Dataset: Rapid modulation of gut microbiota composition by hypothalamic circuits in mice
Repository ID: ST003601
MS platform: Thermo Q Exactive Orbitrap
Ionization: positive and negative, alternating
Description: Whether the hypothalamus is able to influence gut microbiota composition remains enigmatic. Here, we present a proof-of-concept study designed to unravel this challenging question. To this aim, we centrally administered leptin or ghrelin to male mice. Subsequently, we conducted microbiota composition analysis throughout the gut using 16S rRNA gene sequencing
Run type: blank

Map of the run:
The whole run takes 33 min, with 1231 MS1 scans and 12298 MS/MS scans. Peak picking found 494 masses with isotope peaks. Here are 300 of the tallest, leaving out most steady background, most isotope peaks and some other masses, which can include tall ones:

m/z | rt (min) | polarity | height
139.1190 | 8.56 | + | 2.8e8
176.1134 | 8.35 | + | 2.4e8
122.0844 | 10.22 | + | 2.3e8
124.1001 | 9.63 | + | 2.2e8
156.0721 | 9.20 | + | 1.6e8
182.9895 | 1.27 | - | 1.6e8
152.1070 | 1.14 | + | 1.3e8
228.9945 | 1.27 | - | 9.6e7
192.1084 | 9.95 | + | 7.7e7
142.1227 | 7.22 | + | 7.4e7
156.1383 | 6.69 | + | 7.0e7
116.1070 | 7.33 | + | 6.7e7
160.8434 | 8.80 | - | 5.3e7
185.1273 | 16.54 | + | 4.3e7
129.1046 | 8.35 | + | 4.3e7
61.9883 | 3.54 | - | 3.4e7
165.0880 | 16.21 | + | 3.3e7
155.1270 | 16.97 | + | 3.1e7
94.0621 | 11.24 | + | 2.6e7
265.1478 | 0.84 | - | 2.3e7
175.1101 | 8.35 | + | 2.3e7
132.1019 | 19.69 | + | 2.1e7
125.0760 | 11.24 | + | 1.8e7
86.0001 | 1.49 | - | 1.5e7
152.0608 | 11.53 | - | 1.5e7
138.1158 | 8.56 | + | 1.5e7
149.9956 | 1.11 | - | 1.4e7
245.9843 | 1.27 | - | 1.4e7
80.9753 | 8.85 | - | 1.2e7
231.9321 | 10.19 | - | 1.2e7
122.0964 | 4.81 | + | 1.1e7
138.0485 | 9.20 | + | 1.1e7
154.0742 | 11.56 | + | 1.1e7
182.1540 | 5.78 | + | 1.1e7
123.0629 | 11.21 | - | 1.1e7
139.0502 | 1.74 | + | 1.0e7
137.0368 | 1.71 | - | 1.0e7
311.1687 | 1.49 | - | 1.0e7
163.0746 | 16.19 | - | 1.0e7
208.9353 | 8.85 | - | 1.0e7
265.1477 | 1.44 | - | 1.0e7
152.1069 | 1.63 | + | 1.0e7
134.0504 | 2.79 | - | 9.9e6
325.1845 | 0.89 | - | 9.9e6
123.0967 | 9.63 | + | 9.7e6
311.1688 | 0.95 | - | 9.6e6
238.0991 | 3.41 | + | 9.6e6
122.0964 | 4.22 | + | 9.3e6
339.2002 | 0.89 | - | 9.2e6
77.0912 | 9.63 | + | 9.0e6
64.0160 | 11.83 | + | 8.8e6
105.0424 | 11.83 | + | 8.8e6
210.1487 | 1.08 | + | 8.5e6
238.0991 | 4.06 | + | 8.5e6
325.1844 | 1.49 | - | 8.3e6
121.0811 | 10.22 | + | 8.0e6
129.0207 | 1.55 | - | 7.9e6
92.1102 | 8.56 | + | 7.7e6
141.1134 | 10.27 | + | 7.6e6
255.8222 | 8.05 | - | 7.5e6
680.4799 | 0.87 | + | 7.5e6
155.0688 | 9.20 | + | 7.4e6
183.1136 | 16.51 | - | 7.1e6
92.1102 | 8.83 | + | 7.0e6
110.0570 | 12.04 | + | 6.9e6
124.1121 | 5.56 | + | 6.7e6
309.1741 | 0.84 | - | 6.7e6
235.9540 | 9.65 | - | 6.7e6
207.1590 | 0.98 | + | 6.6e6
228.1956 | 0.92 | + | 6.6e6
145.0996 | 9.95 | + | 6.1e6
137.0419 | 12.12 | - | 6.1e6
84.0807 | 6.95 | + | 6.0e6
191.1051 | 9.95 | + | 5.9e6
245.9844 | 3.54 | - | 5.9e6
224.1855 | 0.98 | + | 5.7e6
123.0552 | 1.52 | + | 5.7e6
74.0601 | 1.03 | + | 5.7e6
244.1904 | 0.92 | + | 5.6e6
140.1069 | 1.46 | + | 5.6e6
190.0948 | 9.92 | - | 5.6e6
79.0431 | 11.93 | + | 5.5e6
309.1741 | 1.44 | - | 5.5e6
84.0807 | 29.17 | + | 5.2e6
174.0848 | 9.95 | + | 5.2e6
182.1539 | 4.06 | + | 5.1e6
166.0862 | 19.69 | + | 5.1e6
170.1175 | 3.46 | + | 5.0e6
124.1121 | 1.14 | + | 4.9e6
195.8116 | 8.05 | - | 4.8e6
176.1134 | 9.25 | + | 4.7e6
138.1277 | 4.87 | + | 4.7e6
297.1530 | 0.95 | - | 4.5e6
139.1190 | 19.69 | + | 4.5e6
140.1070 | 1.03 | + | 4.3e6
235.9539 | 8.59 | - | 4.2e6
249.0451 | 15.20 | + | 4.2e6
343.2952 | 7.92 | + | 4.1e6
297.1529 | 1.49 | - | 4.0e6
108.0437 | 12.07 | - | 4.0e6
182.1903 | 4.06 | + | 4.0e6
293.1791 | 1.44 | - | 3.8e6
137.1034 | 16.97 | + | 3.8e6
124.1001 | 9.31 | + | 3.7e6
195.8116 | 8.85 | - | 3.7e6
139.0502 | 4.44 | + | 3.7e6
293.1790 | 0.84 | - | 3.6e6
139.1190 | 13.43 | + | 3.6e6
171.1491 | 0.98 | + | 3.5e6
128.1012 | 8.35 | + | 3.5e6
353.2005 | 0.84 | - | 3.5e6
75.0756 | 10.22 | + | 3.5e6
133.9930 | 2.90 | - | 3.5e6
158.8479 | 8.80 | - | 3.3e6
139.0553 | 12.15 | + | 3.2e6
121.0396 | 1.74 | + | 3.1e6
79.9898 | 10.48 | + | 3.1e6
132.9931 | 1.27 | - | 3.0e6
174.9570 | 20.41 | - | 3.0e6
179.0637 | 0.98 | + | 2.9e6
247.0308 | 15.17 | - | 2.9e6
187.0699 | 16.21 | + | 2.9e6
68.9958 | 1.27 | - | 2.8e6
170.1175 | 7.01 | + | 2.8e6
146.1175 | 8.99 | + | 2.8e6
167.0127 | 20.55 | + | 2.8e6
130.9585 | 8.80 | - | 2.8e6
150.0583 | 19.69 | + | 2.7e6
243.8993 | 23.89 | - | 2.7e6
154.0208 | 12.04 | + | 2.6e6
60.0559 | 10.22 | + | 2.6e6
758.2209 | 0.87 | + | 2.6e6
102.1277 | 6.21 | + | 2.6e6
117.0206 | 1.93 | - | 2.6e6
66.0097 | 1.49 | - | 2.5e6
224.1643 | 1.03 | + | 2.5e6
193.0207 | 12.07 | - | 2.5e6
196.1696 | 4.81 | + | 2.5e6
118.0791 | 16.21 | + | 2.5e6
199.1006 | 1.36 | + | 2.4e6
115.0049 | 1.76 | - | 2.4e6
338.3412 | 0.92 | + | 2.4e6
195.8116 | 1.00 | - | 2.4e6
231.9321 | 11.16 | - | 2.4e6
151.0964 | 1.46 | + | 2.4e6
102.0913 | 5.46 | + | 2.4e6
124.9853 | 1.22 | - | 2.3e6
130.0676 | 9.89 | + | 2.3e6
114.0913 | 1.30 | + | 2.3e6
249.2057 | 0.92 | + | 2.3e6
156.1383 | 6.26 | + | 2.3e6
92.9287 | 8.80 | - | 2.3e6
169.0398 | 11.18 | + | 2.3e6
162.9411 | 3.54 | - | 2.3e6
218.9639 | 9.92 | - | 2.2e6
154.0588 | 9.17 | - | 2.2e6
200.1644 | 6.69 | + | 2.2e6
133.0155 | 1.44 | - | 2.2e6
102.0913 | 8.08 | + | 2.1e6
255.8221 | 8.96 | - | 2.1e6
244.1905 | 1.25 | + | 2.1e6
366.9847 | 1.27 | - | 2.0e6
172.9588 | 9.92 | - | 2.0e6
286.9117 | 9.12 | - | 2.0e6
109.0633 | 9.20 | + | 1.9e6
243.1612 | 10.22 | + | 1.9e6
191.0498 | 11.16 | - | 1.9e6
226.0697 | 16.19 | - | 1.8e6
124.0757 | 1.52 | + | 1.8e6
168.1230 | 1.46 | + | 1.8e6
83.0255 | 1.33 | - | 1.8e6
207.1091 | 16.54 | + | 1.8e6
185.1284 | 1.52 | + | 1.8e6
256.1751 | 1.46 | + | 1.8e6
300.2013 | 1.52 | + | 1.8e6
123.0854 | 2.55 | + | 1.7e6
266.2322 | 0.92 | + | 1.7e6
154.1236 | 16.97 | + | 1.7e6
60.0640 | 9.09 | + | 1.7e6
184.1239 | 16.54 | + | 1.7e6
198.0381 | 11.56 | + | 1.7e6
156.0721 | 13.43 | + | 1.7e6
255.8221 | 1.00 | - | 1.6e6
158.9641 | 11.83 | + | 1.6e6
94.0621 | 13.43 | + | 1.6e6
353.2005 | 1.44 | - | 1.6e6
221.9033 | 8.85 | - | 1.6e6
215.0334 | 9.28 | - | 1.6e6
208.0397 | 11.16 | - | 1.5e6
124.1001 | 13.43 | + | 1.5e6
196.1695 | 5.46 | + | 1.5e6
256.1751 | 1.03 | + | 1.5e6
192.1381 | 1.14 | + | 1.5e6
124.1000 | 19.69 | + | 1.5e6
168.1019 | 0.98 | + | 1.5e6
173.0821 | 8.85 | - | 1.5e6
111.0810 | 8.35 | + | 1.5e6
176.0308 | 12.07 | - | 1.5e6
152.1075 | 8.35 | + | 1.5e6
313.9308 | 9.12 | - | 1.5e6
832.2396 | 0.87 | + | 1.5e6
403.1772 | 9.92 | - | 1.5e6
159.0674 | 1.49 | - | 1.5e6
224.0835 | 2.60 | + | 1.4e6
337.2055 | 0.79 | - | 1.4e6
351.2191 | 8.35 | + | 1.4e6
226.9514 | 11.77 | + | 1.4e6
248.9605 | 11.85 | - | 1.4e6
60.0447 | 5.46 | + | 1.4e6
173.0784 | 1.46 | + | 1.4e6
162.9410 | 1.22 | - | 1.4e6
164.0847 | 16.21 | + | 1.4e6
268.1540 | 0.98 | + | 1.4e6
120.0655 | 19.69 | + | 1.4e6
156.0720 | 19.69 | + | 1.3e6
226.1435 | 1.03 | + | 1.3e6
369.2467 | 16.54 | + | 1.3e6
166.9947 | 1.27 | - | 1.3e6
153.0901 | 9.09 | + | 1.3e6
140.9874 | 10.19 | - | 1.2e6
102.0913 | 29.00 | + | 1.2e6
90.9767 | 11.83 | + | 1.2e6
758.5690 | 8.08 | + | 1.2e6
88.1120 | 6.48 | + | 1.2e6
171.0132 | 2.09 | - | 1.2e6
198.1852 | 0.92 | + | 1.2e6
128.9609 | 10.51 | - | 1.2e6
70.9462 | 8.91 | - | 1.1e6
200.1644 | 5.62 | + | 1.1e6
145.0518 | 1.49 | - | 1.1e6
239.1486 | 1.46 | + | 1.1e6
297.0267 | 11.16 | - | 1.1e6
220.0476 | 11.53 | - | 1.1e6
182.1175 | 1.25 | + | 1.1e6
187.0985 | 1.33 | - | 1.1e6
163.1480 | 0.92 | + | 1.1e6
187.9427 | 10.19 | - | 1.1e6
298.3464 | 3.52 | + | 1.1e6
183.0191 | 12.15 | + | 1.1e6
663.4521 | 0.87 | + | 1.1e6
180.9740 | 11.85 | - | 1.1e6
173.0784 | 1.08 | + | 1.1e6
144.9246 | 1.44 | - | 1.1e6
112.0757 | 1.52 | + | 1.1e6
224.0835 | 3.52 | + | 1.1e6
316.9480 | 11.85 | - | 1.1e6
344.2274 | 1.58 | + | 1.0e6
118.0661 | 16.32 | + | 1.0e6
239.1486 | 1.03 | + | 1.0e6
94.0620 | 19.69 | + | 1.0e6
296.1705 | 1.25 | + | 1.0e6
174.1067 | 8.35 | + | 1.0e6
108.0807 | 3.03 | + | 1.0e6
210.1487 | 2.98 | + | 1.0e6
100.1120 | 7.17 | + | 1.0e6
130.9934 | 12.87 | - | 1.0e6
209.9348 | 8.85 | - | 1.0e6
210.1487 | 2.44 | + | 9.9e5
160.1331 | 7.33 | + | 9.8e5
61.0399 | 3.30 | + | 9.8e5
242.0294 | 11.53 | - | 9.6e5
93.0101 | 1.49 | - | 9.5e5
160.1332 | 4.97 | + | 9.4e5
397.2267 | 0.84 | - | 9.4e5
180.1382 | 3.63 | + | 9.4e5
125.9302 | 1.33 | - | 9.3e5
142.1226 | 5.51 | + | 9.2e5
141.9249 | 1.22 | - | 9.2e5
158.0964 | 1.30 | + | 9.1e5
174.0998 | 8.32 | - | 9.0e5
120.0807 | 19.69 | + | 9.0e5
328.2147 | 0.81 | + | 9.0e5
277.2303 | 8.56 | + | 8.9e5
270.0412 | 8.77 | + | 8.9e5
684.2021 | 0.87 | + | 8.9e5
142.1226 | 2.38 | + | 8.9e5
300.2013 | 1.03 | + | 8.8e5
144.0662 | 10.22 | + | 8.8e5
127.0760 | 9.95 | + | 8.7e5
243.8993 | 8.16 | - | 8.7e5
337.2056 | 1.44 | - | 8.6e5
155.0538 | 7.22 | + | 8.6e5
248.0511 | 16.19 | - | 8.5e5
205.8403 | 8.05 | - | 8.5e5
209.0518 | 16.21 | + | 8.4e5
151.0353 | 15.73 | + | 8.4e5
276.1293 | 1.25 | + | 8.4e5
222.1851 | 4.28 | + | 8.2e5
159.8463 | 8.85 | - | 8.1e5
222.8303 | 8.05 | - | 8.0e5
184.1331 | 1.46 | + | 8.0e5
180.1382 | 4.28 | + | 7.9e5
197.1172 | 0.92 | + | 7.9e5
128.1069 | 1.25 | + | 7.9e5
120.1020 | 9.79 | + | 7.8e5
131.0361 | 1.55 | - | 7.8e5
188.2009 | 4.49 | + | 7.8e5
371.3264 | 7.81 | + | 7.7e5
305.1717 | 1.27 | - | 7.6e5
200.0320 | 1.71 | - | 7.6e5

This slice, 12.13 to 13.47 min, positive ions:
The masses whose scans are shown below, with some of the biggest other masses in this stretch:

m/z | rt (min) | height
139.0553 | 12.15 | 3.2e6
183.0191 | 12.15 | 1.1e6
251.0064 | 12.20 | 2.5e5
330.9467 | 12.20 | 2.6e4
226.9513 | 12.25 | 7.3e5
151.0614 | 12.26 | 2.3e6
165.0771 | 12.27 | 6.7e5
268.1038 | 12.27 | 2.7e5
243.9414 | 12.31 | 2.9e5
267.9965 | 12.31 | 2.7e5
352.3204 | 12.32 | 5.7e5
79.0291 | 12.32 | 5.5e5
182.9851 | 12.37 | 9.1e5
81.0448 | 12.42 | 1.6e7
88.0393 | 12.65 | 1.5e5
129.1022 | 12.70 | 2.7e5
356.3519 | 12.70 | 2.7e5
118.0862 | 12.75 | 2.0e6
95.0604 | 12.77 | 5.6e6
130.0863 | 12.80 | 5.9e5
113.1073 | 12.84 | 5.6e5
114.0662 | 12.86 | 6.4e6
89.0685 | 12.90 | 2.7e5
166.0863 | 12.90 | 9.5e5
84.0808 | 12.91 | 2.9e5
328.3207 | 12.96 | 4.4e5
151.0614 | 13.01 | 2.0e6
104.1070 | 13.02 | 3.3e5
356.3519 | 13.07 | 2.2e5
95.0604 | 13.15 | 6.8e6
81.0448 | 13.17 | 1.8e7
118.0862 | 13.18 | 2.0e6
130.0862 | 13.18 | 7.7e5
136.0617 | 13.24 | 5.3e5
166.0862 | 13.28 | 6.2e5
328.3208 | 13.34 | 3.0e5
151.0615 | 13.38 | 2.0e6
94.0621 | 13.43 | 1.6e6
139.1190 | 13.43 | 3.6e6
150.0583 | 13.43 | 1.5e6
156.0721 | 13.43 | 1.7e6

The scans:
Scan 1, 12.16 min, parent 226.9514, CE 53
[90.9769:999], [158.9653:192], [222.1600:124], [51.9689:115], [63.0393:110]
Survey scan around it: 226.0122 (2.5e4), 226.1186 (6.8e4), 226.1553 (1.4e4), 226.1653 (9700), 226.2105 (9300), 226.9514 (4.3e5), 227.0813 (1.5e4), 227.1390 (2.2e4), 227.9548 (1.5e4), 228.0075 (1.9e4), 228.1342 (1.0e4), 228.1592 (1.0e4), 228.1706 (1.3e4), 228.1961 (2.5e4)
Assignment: Likely salt cluster ion. Confidence 0.65.

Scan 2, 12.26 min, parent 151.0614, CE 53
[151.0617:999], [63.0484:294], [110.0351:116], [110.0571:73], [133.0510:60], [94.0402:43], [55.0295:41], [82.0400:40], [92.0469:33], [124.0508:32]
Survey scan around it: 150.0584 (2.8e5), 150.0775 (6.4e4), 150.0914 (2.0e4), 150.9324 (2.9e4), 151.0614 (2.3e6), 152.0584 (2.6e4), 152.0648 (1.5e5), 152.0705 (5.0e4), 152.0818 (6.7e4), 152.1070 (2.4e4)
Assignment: Composition C6H7N4O+; not identified further.

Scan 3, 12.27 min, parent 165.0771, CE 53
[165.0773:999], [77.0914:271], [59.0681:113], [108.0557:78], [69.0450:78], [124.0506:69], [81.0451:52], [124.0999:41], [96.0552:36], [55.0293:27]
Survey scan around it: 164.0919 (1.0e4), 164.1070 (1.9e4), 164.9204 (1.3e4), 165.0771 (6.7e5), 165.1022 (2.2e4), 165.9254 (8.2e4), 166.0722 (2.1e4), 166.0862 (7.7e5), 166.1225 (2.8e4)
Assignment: Likely formula C7H8N4O ([M+H]+, ion C7H9N4O+).

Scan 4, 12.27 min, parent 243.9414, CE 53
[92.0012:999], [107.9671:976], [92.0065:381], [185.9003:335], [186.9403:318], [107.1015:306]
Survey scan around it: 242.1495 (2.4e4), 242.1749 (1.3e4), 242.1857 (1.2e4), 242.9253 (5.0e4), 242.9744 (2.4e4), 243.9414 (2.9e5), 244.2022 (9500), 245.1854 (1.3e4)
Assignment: Probably not a sample metabolite as such: salt cluster ion, C2H2NO7Na4+. This scan alone may not settle the call. Confidence 0.94.

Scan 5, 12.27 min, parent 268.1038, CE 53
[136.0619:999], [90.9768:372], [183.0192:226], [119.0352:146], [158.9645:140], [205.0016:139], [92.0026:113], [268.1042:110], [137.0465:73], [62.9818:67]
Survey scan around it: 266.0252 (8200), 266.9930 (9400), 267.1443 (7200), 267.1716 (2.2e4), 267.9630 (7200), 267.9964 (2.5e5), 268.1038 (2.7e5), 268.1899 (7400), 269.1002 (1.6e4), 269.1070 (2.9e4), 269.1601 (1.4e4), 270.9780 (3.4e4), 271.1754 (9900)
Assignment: Likely formula C10H13N5O4 ([M+H]+, ion C10H14N5O4+). Confidence 0.92.
Candidates for C10H13N5O4 [M+H]+, with the chance of each:
  Adenosine, Nc1ncnc2c1ncn2C1OC(CO)C(O)C1O, p=34%
  2-(hydroxymethyl)-5-(2-imino-1H-purin-9-yl)oxolane-3,4-diol, N=c1nc2c(c[nH]1)ncn2C1OC(CO)C(O)C1O, p=3%
  not listed, p=63%
Annotated peaks:
  268.1042 = precursor
  137.0465 = C5H5N4O+
  136.0619 = C5H6N5+
  119.0352 = C5H3N4+

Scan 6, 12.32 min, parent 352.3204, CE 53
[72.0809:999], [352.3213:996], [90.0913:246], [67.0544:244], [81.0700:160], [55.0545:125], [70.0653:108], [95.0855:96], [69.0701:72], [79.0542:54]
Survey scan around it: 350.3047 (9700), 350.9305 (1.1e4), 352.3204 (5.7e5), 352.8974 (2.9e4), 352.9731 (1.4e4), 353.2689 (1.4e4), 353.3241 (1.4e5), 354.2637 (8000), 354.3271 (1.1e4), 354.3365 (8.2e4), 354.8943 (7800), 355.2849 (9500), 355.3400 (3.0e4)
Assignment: Tentatively 2-(dimethylamino)ethyl (9Z,12Z)-octadeca-9,12-dienoate, CCCCCC=CCC=CCCCCCCCC(=O)OCCN(C)C or a related isomer (C22H41NO2, [M+H]+). Confidence 0.54. Likely class: Fatty Acyls.
Annotated peaks:
  352.3213 = precursor
  95.0855 = C7H11+
  90.0913 = C4H12NO+
  81.0700 = C6H9+
  79.0542 = C6H7+
  72.0809 = C4H10N+
  70.0653 = C4H8N+
  69.0701 = C5H9+
  67.0544 = C5H7+
  55.0545 = C4H7+

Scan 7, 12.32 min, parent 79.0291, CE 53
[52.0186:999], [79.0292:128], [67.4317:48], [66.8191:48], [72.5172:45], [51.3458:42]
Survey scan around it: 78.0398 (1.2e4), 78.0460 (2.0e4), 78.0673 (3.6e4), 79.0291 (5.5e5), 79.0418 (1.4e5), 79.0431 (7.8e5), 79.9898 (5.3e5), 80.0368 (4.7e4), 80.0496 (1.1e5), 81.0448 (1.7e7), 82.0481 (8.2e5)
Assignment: Likely formula C4H2N2 ([M+H]+, ion C4H3N2+). This scan alone may not settle the call. Confidence 0.80. The spectrum may be mixed.
Candidates for C4H2N2 [M+H]+, with the chance of each:
  fumaronitrile, N#CC=CC#N, p=10%
  2,6-diazabicyclo[2.2.0]hexa-1(6),2,4-triene, c1nc2ncc1-2, p=3%
  not listed, p=87%
Annotated peaks:
  79.0292 = precursor
  52.0186 = C3H2N+ (loss of HCN)

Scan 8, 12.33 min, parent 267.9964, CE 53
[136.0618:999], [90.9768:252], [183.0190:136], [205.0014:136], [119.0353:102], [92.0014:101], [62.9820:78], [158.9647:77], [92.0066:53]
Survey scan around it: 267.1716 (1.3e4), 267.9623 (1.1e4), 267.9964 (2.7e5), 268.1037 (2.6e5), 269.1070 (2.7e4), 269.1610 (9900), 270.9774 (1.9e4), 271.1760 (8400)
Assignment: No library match. No formula scored well.

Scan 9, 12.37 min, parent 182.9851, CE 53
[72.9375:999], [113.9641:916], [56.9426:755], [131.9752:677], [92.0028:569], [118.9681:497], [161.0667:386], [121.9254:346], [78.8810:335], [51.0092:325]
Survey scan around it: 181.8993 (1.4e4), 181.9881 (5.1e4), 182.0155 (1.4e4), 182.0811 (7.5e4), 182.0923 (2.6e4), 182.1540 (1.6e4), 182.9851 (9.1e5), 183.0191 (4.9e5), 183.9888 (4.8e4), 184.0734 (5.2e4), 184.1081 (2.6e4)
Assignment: Likely inorganic or metal-containing ion. Confidence 0.65.

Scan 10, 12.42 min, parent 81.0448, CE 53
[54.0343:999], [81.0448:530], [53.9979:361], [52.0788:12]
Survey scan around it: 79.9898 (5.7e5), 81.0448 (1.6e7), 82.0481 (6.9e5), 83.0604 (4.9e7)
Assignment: Likely formula C4H4N2 ([M+H]+, ion C4H5N2+). Confidence 0.80.
Candidates for C4H4N2 [M+H]+, with the chance of each:
  Pyrimidine, c1cncnc1, p=38%
  Pyrazine, c1cnccn1, p=10%
  Pyridazine, c1ccnnc1, p=5%
  not listed, p=47%
Annotated peaks:
  81.0448 = precursor
  54.0343 = C3H4N+ (loss of HCN)

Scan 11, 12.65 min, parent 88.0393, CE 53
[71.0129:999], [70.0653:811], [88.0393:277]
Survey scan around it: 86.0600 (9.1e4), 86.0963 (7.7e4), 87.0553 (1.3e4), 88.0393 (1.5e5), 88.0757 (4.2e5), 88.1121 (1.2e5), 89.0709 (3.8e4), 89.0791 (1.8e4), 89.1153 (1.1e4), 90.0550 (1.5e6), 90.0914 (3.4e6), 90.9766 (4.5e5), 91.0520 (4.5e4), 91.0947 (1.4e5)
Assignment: Composition C3H6NO2+; not identified further. Confidence 0.99.
Annotated peaks:
  88.0393 = precursor
  71.0129 = C3H3O2+ (loss of NH3)

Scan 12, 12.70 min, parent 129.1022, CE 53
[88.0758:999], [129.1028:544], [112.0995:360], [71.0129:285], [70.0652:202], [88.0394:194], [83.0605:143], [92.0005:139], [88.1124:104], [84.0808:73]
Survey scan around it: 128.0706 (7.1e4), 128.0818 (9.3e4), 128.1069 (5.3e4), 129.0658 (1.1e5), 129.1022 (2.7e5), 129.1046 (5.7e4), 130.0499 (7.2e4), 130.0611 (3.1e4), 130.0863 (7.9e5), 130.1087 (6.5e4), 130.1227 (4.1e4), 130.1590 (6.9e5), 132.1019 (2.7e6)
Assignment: Composition C6H13N2O+; not identified further. Confidence 0.99.
Annotated peaks:
  129.1028 = precursor
  88.0758 = C4H10NO+ (loss of C2H3N)
  84.0808 = C5H10N+ (loss of CH3NO)
  83.0605 = C4H7N2+ (loss of C2H6O)
  70.0652 = C4H8N+ (loss of C2H5NO)

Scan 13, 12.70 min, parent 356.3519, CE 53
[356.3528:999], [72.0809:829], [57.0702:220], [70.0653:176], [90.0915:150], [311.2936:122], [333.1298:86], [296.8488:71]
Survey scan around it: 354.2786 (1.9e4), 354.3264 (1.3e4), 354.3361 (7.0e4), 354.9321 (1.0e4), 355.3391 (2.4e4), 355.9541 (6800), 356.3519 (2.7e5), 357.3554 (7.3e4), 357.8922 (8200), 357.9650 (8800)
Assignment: Likely formula C22H45NO2 ([M+H]+, ion C22H46NO2+). Confidence 0.99. Likely class: Fatty Acyls.
Candidates for C22H45NO2 [M+H]+, with the chance of each:
  2-(dimethylamino)ethyl octadecanoate, CCCCCCCCCCCCCCCCCC(=O)OCCN(C)C, p=28%
  1-(dimethylamino)ethyl octadecanoate, CCCCCCCCCCCCCCCCCC(=O)OC(C)N(C)C, p=4%
  not listed, p=68%
Annotated peaks:
  356.3528 = precursor
  90.0915 = C4H12NO+
  72.0809 = C4H10N+
  70.0653 = C4H8N+
  57.0702 = C4H9+

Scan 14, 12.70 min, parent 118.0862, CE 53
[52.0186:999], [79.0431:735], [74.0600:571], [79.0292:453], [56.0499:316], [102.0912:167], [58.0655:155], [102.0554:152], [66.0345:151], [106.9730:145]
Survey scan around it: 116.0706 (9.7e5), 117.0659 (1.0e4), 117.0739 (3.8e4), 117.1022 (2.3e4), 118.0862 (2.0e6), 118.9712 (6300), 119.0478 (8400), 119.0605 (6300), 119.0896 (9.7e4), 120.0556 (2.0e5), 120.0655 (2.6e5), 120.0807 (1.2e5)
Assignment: Composition C5H12NO2+; not identified further. Confidence 0.99.
Annotated peaks:
  102.0554 = C4H8NO2+ (loss of CH4)
  74.0600 = C3H8NO+ (loss of C2H4O)
  66.0345 = C4H4N+
  58.0655 = C3H8N+ (loss of C2H4O2)
  56.0499 = C3H6N+ (loss of C2H6O2)
  52.0186 = C3H2N+

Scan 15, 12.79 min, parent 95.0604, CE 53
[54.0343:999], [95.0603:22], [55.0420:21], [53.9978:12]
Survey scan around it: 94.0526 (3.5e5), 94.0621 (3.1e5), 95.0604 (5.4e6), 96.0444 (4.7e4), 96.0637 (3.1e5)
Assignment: Composition C5H7N2+; not identified further. Confidence 1.00.
Annotated peaks:
  95.0603 = precursor
  54.0343 = C3H4N+ (loss of C2H3N)

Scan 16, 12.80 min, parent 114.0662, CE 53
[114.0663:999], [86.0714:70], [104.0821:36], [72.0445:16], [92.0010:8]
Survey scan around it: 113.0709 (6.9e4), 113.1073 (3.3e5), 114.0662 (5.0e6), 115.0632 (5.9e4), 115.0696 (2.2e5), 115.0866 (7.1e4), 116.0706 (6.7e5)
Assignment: Composition C4H8N3O+; not identified further. Confidence 1.00.
Candidates, with the chance of each:
  Creatinine, Cn1cc(O)nc1N as [M+H]+, p=14%
  Creatine, CN(CC(=O)O)C(=N)N as [M+H-H2O]+, p=12%
  not listed, p=74%
Annotated peaks:
  114.0663 = precursor
  86.0714 = C3H8N3+ (loss of CO)
  72.0445 = C3H6NO+ (loss of CH2N2)

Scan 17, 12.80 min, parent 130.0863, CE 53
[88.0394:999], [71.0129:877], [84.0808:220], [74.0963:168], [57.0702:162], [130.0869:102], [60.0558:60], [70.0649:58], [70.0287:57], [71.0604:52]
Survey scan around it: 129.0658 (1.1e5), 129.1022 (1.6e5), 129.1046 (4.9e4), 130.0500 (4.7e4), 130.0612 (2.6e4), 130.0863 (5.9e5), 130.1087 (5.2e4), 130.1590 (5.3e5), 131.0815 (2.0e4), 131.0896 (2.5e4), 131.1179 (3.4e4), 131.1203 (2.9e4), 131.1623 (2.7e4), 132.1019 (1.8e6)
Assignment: Likely formula C6H11NO2 ([M+H]+, ion C6H12NO2+). Confidence 0.94.
Candidates for C6H11NO2 [M+H]+, with the chance of each:
  CC(C)NC(=O)C=CO (in silico), p=9%
  3-propoxyprop-2-enamide, CCCOC=CC(N)=O, p=3%
  3-hydroxy-N-propylprop-2-enamide, CCCNC(=O)C=CO, p=3%
  not listed, p=85%
Annotated peaks:
  130.0869 = precursor
  88.0394 = C3H6NO2+ (loss of C3H6)
  84.0808 = C5H10N+ (loss of CH2O2)
  74.0963 = C4H12N+ (loss of C2O2)
  71.0129 = C3H3O2+ (loss of C3H9N)
  70.0649 = C4H8N+ (loss of C2H4O2)
  70.0287 = C3H4NO+ (loss of C3H8O)
  57.0702 = C4H9+ (loss of C2H3NO2)

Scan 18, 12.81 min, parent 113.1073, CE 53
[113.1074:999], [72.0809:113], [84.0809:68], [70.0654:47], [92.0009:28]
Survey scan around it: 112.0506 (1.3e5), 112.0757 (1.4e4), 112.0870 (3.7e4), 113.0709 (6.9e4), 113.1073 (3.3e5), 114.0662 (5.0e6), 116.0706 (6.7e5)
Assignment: Composition C6H13N2+; not identified further. Confidence 1.00.
Annotated peaks:
  113.1074 = precursor
  84.0809 = C5H10N+ (loss of CH3N)
  72.0809 = C4H10N+ (loss of C2H3N)
  70.0654 = C4H8N+ (loss of C2H5N)

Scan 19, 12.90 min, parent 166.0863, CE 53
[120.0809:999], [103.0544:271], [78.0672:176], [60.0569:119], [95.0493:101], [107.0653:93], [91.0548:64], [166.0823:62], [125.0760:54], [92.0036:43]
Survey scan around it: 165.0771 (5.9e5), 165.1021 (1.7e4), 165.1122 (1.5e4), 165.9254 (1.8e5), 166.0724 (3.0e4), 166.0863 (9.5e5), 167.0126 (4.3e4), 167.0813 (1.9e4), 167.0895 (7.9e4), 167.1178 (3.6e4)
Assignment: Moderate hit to Phenylalanine, NC(Cc1ccccc1)C(=O)O; C9H11NO2 as [M+H]+. The formula is firmer than the structure. Class: Organic acids and derivatives > Carboxylic acids and derivatives.
Annotated peaks:
  120.0809 = C8H10N+ (loss of CH2O2)
  103.0544 = C8H7+ (loss of CH5NO2)
  95.0493 = C6H7O+ (loss of C3H5NO)
  91.0548 = C7H7+ (loss of C2H5NO2)

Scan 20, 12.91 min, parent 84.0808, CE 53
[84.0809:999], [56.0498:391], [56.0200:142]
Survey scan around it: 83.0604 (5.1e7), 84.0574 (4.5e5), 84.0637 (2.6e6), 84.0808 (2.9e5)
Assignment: Composition C5H10N+; not identified further. Possibly formed in the source. Confidence 0.97.
Annotated peaks:
  84.0809 = precursor
  56.0498 = C3H6N+ (loss of C2H4)

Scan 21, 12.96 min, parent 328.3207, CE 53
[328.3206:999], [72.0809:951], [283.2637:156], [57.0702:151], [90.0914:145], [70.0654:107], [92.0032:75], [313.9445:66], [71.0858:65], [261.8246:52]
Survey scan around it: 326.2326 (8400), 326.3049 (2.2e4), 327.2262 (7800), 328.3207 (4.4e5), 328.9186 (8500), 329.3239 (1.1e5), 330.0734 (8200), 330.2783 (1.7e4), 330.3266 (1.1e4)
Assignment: Likely formula C20H41NO2 ([M+H]+, ion C20H42NO2+). Confidence 0.98. Likely class: Fatty Acyls.
Candidates for C20H41NO2 [M+H]+, with the chance of each:
  2-(dimethylamino)ethyl hexadecanoate, CCCCCCCCCCCCCCCC(=O)OCCN(C)C, p=16%
  1-(dimethylamino)ethyl hexadecanoate, CCCCCCCCCCCCCCCC(=O)OC(C)N(C)C, p=9%
  not listed, p=75%
Annotated peaks:
  328.3206 = precursor
  283.2637 = C18H35O2+ (loss of C2H7N)
  90.0914 = C4H12NO+
  72.0809 = C4H10N+
  71.0858 = C5H11+
  70.0654 = C4H8N+
  57.0702 = C4H9+

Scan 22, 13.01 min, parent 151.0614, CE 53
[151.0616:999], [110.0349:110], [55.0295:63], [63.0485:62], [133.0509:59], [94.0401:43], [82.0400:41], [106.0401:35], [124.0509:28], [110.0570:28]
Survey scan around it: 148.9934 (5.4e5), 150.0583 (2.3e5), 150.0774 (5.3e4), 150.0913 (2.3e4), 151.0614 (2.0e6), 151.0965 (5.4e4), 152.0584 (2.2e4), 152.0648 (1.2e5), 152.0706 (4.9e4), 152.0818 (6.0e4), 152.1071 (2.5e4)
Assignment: Composition C6H7N4O+; not identified further. Confidence 1.00. Likely class: Imidazopyrimidines.
Annotated peaks:
  151.0616 = precursor
  133.0509 = C6H5N4+ (loss of H2O)
  124.0509 = C5H6N3O+ (loss of HCN)
  110.0349 = C4H4N3O+ (loss of C2H3N)
  106.0401 = C5H4N3+ (loss of CH3NO)
  94.0401 = C4H4N3+ (loss of C2H3NO)
  82.0400 = C3H4N3+ (loss of C3H3NO)
  55.0295 = C2H3N2+ (loss of C4H4N2O)

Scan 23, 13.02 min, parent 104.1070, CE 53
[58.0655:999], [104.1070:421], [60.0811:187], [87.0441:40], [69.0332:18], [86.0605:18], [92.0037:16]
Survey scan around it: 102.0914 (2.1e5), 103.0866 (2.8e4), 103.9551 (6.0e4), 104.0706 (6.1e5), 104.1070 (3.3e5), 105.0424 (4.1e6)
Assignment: Composition C5H14NO+; not identified further. Confidence 1.00. Likely class: Organonitrogen compounds.
Annotated peaks:
  104.1070 = precursor
  60.0811 = C3H10N+ (loss of C2H4O)
  58.0655 = C3H8N+ (loss of C2H6O)

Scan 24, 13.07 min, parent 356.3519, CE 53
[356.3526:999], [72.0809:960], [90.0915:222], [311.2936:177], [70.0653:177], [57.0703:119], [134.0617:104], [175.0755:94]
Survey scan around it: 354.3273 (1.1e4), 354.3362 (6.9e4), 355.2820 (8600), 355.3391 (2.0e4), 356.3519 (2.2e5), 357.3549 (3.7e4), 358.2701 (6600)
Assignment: Likely formula C22H45NO2 ([M+H]+, ion C22H46NO2+). Confidence 0.99. Likely class: Fatty Acyls.
Candidates for C22H45NO2 [M+H]+, with the chance of each:
  2-(dimethylamino)ethyl octadecanoate, CCCCCCCCCCCCCCCCCC(=O)OCCN(C)C, p=28%
  1-(dimethylamino)ethyl octadecanoate, CCCCCCCCCCCCCCCCCC(=O)OC(C)N(C)C, p=4%
  not listed, p=68%
Annotated peaks:
  356.3526 = precursor
  90.0915 = C4H12NO+
  72.0809 = C4H10N+
  70.0653 = C4H8N+
  57.0703 = C4H9+

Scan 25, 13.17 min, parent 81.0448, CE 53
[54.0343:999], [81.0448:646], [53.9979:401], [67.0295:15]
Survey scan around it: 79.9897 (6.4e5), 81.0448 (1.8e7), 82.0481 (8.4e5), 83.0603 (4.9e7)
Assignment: Likely formula C4H4N2 ([M+H]+, ion C4H5N2+). Confidence 0.90.
Annotated peaks:
  81.0448 = precursor
  54.0343 = C3H4N+ (loss of HCN)

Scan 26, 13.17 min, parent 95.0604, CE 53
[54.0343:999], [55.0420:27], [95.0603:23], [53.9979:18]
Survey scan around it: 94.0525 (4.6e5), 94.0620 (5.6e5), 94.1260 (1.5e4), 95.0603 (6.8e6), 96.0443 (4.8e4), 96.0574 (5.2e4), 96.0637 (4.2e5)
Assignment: Composition C5H7N2+; not identified further. Confidence 1.00.
Annotated peaks:
  95.0603 = precursor
  54.0343 = C3H4N+ (loss of C2H3N)

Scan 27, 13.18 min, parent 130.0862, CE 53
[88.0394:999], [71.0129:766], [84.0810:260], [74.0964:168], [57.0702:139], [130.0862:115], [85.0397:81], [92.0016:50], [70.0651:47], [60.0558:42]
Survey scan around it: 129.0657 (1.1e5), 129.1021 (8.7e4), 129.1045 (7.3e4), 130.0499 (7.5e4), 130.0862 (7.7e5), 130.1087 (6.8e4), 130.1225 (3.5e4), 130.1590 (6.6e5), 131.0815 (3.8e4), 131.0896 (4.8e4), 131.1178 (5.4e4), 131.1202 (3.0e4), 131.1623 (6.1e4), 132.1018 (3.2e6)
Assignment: Likely formula C6H11NO2 ([M+H]+, ion C6H12NO2+). Confidence 0.95.
Candidates for C6H11NO2 [M+H]+, with the chance of each:
  CC(C)NC(=O)C=CO (in silico), p=9%
  3-propoxyprop-2-enamide, CCCOC=CC(N)=O, p=3%
  3-hydroxy-N-propylprop-2-enamide, CCCNC(=O)C=CO, p=3%
  not listed, p=85%
Annotated peaks:
  130.0862 = precursor
  88.0394 = C3H6NO2+ (loss of C3H6)
  84.0810 = C5H10N+ (loss of CH2O2)
  74.0964 = C4H12N+ (loss of C2O2)
  71.0129 = C3H3O2+ (loss of C3H9N)
  70.0651 = C4H8N+ (loss of C2H4O2)
  57.0702 = C4H9+ (loss of C2H3NO2)

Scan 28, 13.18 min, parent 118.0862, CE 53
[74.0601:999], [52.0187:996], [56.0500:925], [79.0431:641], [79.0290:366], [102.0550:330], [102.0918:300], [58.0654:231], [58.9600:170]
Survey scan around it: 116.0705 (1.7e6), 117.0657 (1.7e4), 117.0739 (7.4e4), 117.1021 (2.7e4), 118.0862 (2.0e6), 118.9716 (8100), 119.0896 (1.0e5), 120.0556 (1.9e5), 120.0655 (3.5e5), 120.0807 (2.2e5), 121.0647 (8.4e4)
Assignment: Composition C5H12NO2+; not identified further. Confidence 0.99.
Annotated peaks:
  102.0550 = C4H8NO2+ (loss of CH4)
  74.0601 = C3H8NO+ (loss of C2H4O)
  58.0654 = C3H8N+ (loss of C2H4O2)
  56.0500 = C3H6N+ (loss of C2H6O2)
  52.0187 = C3H2N+

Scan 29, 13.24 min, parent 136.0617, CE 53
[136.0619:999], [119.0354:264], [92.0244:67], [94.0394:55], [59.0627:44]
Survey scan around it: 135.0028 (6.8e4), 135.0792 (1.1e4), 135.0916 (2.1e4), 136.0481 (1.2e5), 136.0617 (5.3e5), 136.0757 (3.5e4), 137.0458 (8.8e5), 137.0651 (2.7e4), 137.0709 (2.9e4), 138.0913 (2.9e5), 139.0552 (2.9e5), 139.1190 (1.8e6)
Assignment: Composition C5H6N5+; not identified further. Confidence 1.00.
Annotated peaks:
  136.0619 = precursor
  119.0354 = C5H3N4+ (loss of NH3)
  94.0394 = C4H4N3+ (loss of CH2N2)
  92.0244 = C4H2N3+ (loss of CH4N2)

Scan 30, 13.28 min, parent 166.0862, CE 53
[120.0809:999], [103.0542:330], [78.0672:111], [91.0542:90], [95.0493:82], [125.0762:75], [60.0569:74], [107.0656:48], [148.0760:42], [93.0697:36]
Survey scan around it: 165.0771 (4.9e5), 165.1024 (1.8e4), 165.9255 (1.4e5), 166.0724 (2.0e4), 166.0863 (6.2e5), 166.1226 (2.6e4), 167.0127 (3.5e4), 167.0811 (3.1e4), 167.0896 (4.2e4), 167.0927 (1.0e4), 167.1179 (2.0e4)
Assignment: Tentative: Phenylalanine (C9H11NO2, [M+H]+), NC(Cc1ccccc1)C(=O)O, or a close isomer. (Carboxylic acids and derivatives).
Annotated peaks:
  120.0809 = C8H10N+ (loss of CH2O2)
  103.0542 = C8H7+ (loss of CH5NO2)
  95.0493 = C6H7O+ (loss of C3H5NO)
  93.0697 = C7H9+ (loss of C2H3NO2)
  91.0542 = C7H7+ (loss of C2H5NO2)

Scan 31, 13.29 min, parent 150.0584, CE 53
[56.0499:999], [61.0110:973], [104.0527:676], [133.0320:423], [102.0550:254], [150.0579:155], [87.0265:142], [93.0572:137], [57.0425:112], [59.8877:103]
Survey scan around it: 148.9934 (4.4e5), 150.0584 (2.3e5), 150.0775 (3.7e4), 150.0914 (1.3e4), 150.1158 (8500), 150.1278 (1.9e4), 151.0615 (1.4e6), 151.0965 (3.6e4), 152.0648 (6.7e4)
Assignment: [M+H]+ of Methionine (C5H11NO2S); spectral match. CSCCC(N)C(=O)O. (Organic acids and derivatives / Carboxylic acids and derivatives).
Annotated peaks:
  150.0579 = precursor
  133.0320 = C5H9O2S+ (loss of NH3)
  104.0527 = C4H10NS+ (loss of CH2O2)
  102.0550 = C4H8NO2+ (loss of CH4S)
  87.0265 = C4H7S+ (loss of CH5NO2)
  61.0110 = C2H5S+ (loss of C3H7NO2)
  56.0499 = C3H6N+ (loss of C2H6O2S)

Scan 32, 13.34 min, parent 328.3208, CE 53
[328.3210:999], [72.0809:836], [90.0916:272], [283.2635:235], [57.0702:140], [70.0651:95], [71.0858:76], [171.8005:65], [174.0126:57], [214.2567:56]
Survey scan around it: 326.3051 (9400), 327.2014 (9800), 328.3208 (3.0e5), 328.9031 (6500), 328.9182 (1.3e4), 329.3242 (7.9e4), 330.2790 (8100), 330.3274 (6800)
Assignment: Likely formula C20H41NO2 ([M+H]+, ion C20H42NO2+). Confidence 0.96. Likely class: Fatty Acyls.
Candidates for C20H41NO2 [M+H]+, with the chance of each:
  2-(dimethylamino)ethyl hexadecanoate, CCCCCCCCCCCCCCCC(=O)OCCN(C)C, p=16%
  1-(dimethylamino)ethyl hexadecanoate, CCCCCCCCCCCCCCCC(=O)OC(C)N(C)C, p=9%
  not listed, p=75%
Annotated peaks:
  328.3210 = precursor
  283.2635 = C18H35O2+ (loss of C2H7N)
  90.0916 = C4H12NO+
  72.0809 = C4H10N+
  71.0858 = C5H11+
  70.0651 = C4H8N+
  57.0702 = C4H9+

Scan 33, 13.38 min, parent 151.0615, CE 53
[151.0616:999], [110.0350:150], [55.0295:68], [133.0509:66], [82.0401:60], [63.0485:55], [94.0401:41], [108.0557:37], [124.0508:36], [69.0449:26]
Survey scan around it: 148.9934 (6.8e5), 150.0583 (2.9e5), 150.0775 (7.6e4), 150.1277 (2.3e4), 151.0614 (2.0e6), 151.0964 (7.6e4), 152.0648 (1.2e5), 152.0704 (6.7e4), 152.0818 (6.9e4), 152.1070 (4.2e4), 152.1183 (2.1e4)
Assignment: Composition C6H7N4O+; not identified further. Confidence 1.00. Likely class: Imidazopyrimidines.
Annotated peaks:
  151.0616 = precursor
  133.0509 = C6H5N4+ (loss of H2O)
  124.0508 = C5H6N3O+ (loss of HCN)
  110.0350 = C4H4N3O+ (loss of C2H3N)
  108.0557 = C5H6N3+ (loss of HNCO)
  94.0401 = C4H4N3+ (loss of C2H3NO)
  82.0401 = C3H4N3+ (loss of C3H3NO)
  69.0449 = C3H5N2+ (loss of C3H2N2O)
  55.0295 = C2H3N2+ (loss of C4H4N2O)

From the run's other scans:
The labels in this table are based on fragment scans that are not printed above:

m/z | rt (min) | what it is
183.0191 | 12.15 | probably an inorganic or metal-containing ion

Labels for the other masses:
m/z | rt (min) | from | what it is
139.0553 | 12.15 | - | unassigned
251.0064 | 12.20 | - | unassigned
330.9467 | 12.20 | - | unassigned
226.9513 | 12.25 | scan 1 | probably a salt cluster ion
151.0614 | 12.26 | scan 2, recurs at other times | probably C6H7N4O+ (perhaps background, or a peak's tail)
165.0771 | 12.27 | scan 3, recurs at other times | probably C7H8N4O [M+H]+ (perhaps background, or a peak's tail)
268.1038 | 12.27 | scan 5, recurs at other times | probably C10H13N5O4 [M+H]+ (perhaps background, or a peak's tail)
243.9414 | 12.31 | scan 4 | probably a salt cluster ion
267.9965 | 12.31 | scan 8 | unassigned
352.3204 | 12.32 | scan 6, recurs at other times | tentatively 2-(dimethylamino)ethyl (9Z,12Z)-octadeca-9,12-dienoate or an isomer, C22H41NO2 [M+H]+ (perhaps background, or a peak's tail)
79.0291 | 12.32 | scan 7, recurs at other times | probably C4H2N2 [M+H]+ (the spectrum may be mixed) (perhaps background, or a peak's tail)
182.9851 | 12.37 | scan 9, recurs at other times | probably an inorganic or metal-containing ion (perhaps background, or a peak's tail)
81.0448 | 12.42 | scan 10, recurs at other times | probably C4H4N2 [M+H]+ (perhaps background, or a peak's tail)
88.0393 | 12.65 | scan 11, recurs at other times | C3H6NO2+ (perhaps background, or a peak's tail)
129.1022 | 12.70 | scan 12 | C6H13N2O+
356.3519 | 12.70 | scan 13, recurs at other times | probably C22H45NO2 [M+H]+ (perhaps background, or a peak's tail)
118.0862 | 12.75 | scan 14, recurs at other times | C5H12NO2+ (perhaps background, or a peak's tail)
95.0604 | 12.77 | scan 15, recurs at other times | C5H7N2+ (perhaps background, or a peak's tail)
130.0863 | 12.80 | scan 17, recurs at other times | probably C6H11NO2 [M+H]+ (perhaps background, or a peak's tail)
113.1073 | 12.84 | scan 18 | C6H13N2+
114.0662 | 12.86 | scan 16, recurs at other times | C4H8N3O+ (perhaps background, or a peak's tail)
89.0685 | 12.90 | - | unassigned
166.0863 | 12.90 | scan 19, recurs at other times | tentatively Phenylalanine or an isomer, C9H11NO2 [M+H]+ (perhaps background, or a peak's tail)
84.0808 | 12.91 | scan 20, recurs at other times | probably C5H10N+ (perhaps background, or a peak's tail)
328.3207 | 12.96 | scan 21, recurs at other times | probably C20H41NO2 [M+H]+ (perhaps background, or a peak's tail)
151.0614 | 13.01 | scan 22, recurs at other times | C6H7N4O+ (perhaps background, or a peak's tail)
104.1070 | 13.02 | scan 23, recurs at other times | C5H14NO+ (perhaps background, or a peak's tail)
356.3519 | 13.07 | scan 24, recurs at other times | probably C22H45NO2 [M+H]+ (perhaps background, or a peak's tail)
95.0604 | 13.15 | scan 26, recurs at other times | C5H7N2+ (perhaps background, or a peak's tail)
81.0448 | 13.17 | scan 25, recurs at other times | probably C4H4N2 [M+H]+ (perhaps background, or a peak's tail)
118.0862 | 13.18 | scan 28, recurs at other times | C5H12NO2+ (perhaps background, or a peak's tail)
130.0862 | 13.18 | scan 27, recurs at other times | probably C6H11NO2 [M+H]+ (perhaps background, or a peak's tail)
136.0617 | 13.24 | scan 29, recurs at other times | C5H6N5+ (perhaps background, or a peak's tail)
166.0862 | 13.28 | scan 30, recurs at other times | tentatively Phenylalanine or an isomer, C9H11NO2 [M+H]+ (perhaps background, or a peak's tail)
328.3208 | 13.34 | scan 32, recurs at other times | probably C20H41NO2 [M+H]+ (perhaps background, or a peak's tail)
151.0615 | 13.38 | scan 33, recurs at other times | C6H7N4O+ (perhaps background, or a peak's tail)
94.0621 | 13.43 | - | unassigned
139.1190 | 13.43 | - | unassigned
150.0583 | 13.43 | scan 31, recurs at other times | putatively Methionine, C5H11NO2S [M+H]+ (perhaps background, or a peak's tail)
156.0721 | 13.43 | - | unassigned